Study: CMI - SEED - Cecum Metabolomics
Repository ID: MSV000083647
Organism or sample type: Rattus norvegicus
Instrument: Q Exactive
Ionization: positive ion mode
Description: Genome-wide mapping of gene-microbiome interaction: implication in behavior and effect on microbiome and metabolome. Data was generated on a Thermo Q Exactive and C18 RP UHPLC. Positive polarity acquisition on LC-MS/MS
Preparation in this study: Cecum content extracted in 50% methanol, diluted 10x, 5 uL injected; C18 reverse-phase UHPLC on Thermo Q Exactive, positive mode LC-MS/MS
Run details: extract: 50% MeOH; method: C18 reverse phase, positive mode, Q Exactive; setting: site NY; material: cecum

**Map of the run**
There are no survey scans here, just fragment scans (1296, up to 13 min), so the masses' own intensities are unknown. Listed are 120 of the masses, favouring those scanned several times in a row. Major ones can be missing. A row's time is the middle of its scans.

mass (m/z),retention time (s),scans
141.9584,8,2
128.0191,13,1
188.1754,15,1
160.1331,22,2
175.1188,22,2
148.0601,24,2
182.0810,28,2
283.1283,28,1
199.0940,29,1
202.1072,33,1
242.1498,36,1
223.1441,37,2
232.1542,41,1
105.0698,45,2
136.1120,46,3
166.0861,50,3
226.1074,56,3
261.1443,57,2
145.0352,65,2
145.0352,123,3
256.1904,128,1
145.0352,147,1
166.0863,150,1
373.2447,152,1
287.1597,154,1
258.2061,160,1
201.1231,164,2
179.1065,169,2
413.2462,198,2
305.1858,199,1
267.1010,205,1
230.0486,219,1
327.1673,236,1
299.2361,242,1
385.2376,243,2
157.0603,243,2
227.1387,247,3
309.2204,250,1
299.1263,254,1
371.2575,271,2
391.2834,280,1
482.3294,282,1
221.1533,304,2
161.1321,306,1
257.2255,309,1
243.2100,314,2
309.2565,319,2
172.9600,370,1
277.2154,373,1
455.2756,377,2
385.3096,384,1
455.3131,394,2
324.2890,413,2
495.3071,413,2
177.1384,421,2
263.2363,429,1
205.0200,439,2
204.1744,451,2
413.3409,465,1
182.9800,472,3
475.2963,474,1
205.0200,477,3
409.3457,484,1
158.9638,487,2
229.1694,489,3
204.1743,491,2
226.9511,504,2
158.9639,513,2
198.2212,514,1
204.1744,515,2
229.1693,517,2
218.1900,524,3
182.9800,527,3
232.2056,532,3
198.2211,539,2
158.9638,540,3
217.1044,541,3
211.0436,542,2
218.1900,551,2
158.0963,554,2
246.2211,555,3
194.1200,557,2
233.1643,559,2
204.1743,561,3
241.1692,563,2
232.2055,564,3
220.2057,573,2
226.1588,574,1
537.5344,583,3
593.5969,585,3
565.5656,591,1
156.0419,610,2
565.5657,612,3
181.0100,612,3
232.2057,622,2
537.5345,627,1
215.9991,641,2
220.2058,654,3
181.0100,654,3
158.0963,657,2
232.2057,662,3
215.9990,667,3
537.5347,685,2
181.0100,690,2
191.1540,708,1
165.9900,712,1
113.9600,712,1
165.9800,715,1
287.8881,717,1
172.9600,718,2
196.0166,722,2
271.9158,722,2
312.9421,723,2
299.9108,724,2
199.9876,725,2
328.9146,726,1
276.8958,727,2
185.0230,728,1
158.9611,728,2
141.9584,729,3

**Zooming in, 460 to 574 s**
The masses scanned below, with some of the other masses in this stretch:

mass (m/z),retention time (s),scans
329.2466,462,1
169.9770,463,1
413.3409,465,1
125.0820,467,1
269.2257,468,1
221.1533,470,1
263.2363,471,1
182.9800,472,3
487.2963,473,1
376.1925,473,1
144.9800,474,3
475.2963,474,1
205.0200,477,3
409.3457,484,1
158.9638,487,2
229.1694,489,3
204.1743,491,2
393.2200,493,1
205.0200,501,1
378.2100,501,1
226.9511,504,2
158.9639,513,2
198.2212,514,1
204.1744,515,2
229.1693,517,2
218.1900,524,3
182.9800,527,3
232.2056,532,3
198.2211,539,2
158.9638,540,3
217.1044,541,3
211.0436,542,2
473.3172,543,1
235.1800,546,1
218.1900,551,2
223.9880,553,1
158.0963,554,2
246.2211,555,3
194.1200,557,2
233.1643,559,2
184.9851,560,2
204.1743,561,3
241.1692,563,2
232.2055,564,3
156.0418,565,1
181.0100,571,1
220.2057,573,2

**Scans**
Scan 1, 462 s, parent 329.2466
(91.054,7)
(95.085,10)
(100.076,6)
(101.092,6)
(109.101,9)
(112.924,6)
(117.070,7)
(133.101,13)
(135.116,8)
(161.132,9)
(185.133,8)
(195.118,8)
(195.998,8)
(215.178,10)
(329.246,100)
Best ion formula, uncertain: C22H33O2+. Estimated probability 0.76.
Possible structures (probability): CC(=O)OC1CCC2(C)C3CC4C5CC3(CCC2C1(C)CO)CC45C as [M+H-H2O]+ 9%; CCOC(=O)C=C(C)C=CC=C(C)C=C1CCCC(C)=C1C(C)C as [M+H]+ 4%; something else 87%
Annotated peaks: m/z 329.246 precursor; m/z 215.178 C16H23+; m/z 185.133 C14H17+; m/z 161.132 C12H17+; m/z 135.116 C10H15+; m/z 133.101 C10H13+; m/z 117.070 C9H9+; m/z 109.101 C8H13+; m/z 95.085 C7H11+; m/z 91.054 C7H7+

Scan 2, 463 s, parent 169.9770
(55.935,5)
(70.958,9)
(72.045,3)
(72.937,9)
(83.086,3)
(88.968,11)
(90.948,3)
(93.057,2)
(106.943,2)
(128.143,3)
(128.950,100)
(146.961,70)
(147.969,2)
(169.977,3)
Reads as inorganic or metal-containing ion. Estimated probability 0.80.

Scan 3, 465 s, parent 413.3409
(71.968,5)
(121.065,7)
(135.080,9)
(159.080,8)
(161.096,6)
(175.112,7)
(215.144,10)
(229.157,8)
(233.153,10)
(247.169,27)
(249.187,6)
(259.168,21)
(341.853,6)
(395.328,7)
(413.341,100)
Composition C28H45O2+; not identified further. Estimated probability 0.97.
Annotated peaks: m/z 413.341 precursor; m/z 259.168 C17H23O2+; m/z 247.169 C16H23O2+; m/z 233.153 C15H21O2+; m/z 215.144 C15H19O+; m/z 175.112 C12H15O+; m/z 161.096 C11H13O+; m/z 159.080 C11H11O+; m/z 135.080 C9H11O+; m/z 121.065 C8H9O+

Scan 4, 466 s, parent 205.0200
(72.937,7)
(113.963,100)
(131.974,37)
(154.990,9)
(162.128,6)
Reads as inorganic or metal-containing ion. Estimated probability 0.80.

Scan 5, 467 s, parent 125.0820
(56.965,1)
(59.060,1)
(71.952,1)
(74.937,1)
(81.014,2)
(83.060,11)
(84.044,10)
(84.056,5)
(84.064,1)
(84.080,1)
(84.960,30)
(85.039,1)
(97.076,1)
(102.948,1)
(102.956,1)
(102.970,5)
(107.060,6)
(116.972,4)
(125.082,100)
Likely formula C5H8N4 ([M+H]+, ion C5H9N4+).

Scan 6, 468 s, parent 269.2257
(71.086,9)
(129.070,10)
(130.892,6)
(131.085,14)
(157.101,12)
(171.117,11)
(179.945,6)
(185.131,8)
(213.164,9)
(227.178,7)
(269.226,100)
Composition C20H29+; not identified further. Estimated probability 1.00.
Annotated peaks: m/z 269.226 precursor; m/z 227.178 C17H23+ (C3H6 lost); m/z 213.164 C16H21+ (C4H8 lost); m/z 185.131 C14H17+ (C6H12 lost); m/z 171.117 C13H15+ (C7H14 lost); m/z 157.101 C12H13+; m/z 131.085 C10H11+; m/z 129.070 C10H9+; m/z 71.086 C5H11+

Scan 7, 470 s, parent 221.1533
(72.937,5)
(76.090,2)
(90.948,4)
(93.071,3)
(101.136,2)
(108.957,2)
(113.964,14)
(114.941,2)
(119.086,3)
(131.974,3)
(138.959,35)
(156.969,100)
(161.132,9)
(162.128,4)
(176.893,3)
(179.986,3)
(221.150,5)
Best ion formula, uncertain: C14H21O2+. Much of the strong signal is not assigned to this ion.

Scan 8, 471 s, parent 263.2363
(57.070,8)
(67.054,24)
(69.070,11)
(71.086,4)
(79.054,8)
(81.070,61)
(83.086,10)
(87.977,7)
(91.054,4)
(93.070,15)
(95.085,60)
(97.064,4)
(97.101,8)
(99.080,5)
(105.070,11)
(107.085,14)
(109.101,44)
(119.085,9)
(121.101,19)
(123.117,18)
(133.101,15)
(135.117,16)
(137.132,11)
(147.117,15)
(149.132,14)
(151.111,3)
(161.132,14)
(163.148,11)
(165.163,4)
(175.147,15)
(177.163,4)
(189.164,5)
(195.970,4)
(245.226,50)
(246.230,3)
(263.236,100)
Composition C18H31O+; not identified further. Estimated probability 1.00. Class: Fatty Acyls.
Annotated peaks: m/z 263.236 precursor; m/z 245.226 C18H29+ (H2O lost); m/z 189.164 C14H21+ (C4H10O lost); m/z 177.163 C13H21+ (C5H10O lost); m/z 175.147 C13H19+ (C5H12O lost); m/z 165.163 C12H21+ (C6H10O lost); m/z 163.148 C12H19+; m/z 161.132 C12H17+; m/z 151.111 C10H15O+; m/z 149.132 C11H17+; m/z 147.117 C11H15+; m/z 137.132 C10H17+; m/z 135.117 C10H15+; m/z 133.101 C10H13+; m/z 123.117 C9H15+; m/z 121.101 C9H13+; m/z 119.085 C9H11+; m/z 109.101 C8H13+; m/z 107.085 C8H11+; m/z 105.070 C8H9+; m/z 99.080 C6H11O+; m/z 97.101 C7H13+; m/z 97.064 C6H9O+; m/z 95.085 C7H11+; m/z 93.070 C7H9+; m/z 91.054 C7H7+; m/z 83.086 C6H11+; m/z 81.070 C6H9+; m/z 79.054 C6H7+; m/z 71.086 C5H11+; m/z 69.070 C5H9+; m/z 67.054 C5H7+; m/z 57.070 C4H9+

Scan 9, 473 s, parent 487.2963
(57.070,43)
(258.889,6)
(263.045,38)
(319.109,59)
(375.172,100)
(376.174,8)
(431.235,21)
Tentatively CC(C)(C)c1cc2c(c(C(C)(C)C)c1)OP(=O)(O)Oc1c(cc(C(C)(C)C)cc1C(C)(C)C)C2 (C29H43O4P, [M+H]+). Estimated probability 0.53. Class: Organic phosphoric acids and derivatives.
Possible structures for C29H43O4P [M+H]+ (probability): CC(C)(C)c1cc2c(c(C(C)(C)C)c1)OP(=O)(O)Oc1c(cc(C(C)(C)C)cc1C(C)(C)C)C2 53%; CC(C)(C)c1ccc2c(C(C)(C)C)c1Cc1c(C(C)(C)C)ccc(c1C(C)(C)C)OP(=O)(O)O2 4%; COP1(=O)Oc2c(cc(C(C)(C)C)cc2C(C)(C)C)-c2cc(C(C)(C)C)cc(C(C)(C)C)c2O1 4%; CC(C)(C)c1cc2c(c(C(C)(C)C)c1)Cc1c(cc(C(C)(C)C)cc1C(C)(C)C)OP(=O)(O)O2 4%; something else 35%
Annotated peaks: m/z 431.235 C25H36O4P+ (C4H8 lost); m/z 375.172 C21H28O4P+; m/z 319.109 C17H20O4P+; m/z 263.045 C13H12O4P+; m/z 57.070 C4H9+

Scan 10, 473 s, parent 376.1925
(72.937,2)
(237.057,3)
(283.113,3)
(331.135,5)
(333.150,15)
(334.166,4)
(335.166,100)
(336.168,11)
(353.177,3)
Candidate ion formulas, none certain: C21H30NO3S+ 0.11. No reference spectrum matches.

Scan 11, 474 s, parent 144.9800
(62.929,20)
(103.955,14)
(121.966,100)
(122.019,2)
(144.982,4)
Reads as inorganic or metal-containing ion. A better scan would help confirm this. Estimated probability 0.77.

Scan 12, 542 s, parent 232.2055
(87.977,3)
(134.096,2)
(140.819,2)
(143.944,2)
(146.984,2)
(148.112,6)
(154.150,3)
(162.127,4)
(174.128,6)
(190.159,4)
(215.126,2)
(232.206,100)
Composition C16H26N+; not identified further. Estimated probability 0.96.
Possible structures for C16H25N [M+H]+ (probability): CC(C)C1=CC2(C#N)C(C)CCCC2(C)CC1 9%; CC1CCCC2(C)CCC(C#N)(C(C)C)C=C12 8%; CC(C)C1=CC2(CCC(C)C2C#N)C(C)CC1 4%; CC1C=C2N3CCCC4CCC(C1)C24CCC3 (in silico) 3%; something else 76%
Annotated peaks: m/z 232.206 precursor; m/z 190.159 C13H20N+ (C3H6 lost); m/z 174.128 C12H16N+ (C4H10 lost); m/z 162.127 C11H16N+ (C5H10 lost); m/z 148.112 C10H14N+ (C6H12 lost); m/z 134.096 C9H12N+ (C7H14 lost)

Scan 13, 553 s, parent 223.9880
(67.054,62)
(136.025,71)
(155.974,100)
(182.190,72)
Reads as inorganic or metal-containing ion. A better scan would help confirm this. Estimated probability 0.78.

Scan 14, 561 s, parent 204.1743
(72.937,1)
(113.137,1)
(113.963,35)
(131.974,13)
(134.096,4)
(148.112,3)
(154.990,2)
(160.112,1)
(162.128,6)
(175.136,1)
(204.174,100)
Best ion formula, uncertain: C14H22N+. A better scan would help confirm this.

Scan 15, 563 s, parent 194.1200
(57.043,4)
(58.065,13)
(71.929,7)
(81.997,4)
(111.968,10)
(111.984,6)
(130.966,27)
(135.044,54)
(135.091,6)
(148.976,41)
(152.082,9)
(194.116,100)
Likely formula C11H15NO2 ([M+H]+, ion C11H16NO2+).

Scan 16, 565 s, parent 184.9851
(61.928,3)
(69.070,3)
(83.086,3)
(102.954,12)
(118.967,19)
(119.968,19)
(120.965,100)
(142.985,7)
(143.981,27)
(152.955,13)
Reads as inorganic or metal-containing ion. Estimated probability 0.80.

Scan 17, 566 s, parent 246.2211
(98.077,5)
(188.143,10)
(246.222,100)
Composition C17H28N+; not identified further. A better scan would help confirm this. Estimated probability 0.94.
Possible structures for C17H27N [M+H]+ (probability): CC(C)Nc1ccc2c(c1)C(C)(C)CCC2(C)C 9%; 3,3-dimethyl-2-(3-methylhexan-2-yl)-5,6-dihydroindole, CCCC(C)C(C)C1=NC2=CCCC=C2C1(C)C 4%; something else 87%
Annotated peaks: m/z 246.222 precursor; m/z 188.143 C13H18N+ (C4H10 lost)

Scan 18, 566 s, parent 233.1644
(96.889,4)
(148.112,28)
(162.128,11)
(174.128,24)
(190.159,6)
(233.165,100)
Composition C14H21N2O+; not identified further. Estimated probability 0.99.
Annotated peaks: m/z 233.165 precursor; m/z 190.159 C13H20N+ (HNCO lost); m/z 174.128 C12H16N+ (C2H5NO lost); m/z 162.128 C11H16N+ (C3H5NO lost); m/z 148.112 C10H14N+ (C4H7NO lost)

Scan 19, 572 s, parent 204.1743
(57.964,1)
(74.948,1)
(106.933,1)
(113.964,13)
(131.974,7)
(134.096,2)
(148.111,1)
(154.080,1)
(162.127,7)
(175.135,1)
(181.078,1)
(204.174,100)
Best ion formula, uncertain: C14H22N+. A better scan would help confirm this.

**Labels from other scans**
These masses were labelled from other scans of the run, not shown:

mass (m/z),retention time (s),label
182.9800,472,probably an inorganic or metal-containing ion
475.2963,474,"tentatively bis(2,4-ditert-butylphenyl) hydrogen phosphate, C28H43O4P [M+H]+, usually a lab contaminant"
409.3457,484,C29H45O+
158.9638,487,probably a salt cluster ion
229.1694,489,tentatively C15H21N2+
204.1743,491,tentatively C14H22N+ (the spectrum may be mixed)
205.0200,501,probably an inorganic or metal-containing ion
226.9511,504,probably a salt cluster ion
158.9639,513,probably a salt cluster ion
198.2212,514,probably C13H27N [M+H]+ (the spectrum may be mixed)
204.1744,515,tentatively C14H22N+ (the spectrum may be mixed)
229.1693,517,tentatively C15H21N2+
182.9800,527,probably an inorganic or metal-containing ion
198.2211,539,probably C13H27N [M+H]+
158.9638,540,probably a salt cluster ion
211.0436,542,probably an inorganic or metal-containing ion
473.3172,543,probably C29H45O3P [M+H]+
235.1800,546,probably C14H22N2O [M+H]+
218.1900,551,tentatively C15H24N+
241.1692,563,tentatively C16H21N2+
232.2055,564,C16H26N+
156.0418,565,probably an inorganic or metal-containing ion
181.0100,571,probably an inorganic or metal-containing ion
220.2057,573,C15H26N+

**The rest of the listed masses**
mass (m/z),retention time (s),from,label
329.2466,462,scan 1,tentatively C22H33O2+
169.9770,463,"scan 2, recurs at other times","probably an inorganic or metal-containing ion (perhaps background, or a peak's tail)"
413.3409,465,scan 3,C28H45O2+
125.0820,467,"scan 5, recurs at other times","probably C5H8N4 [M+H]+ (perhaps background, or a peak's tail)"
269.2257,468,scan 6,C20H29+
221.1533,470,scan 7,tentatively C14H21O2+ (the spectrum may be mixed)
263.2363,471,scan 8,C18H31O+
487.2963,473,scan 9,"tentatively CC(C)(C)c1cc2c(c(C(C)(C)C)c1)OP(=O)(O)Oc1c(cc(C(C)(C)C)cc1C(C)(C)C)C2, C29H43O4P [M+H]+, usually a lab contaminant"
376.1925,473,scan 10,unassigned
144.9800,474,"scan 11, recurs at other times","probably an inorganic or metal-containing ion (perhaps background, or a peak's tail)"
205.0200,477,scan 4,probably an inorganic or metal-containing ion
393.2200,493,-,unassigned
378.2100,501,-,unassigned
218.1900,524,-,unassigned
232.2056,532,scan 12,C16H26N+
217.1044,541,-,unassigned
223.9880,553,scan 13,probably an inorganic or metal-containing ion
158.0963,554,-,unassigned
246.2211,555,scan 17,probably C17H28N+
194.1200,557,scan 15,probably C11H15NO2 [M+H]+
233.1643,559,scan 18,C14H21N2O+
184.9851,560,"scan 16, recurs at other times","probably an inorganic or metal-containing ion (perhaps background, or a peak's tail)"
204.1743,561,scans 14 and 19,tentatively C14H22N+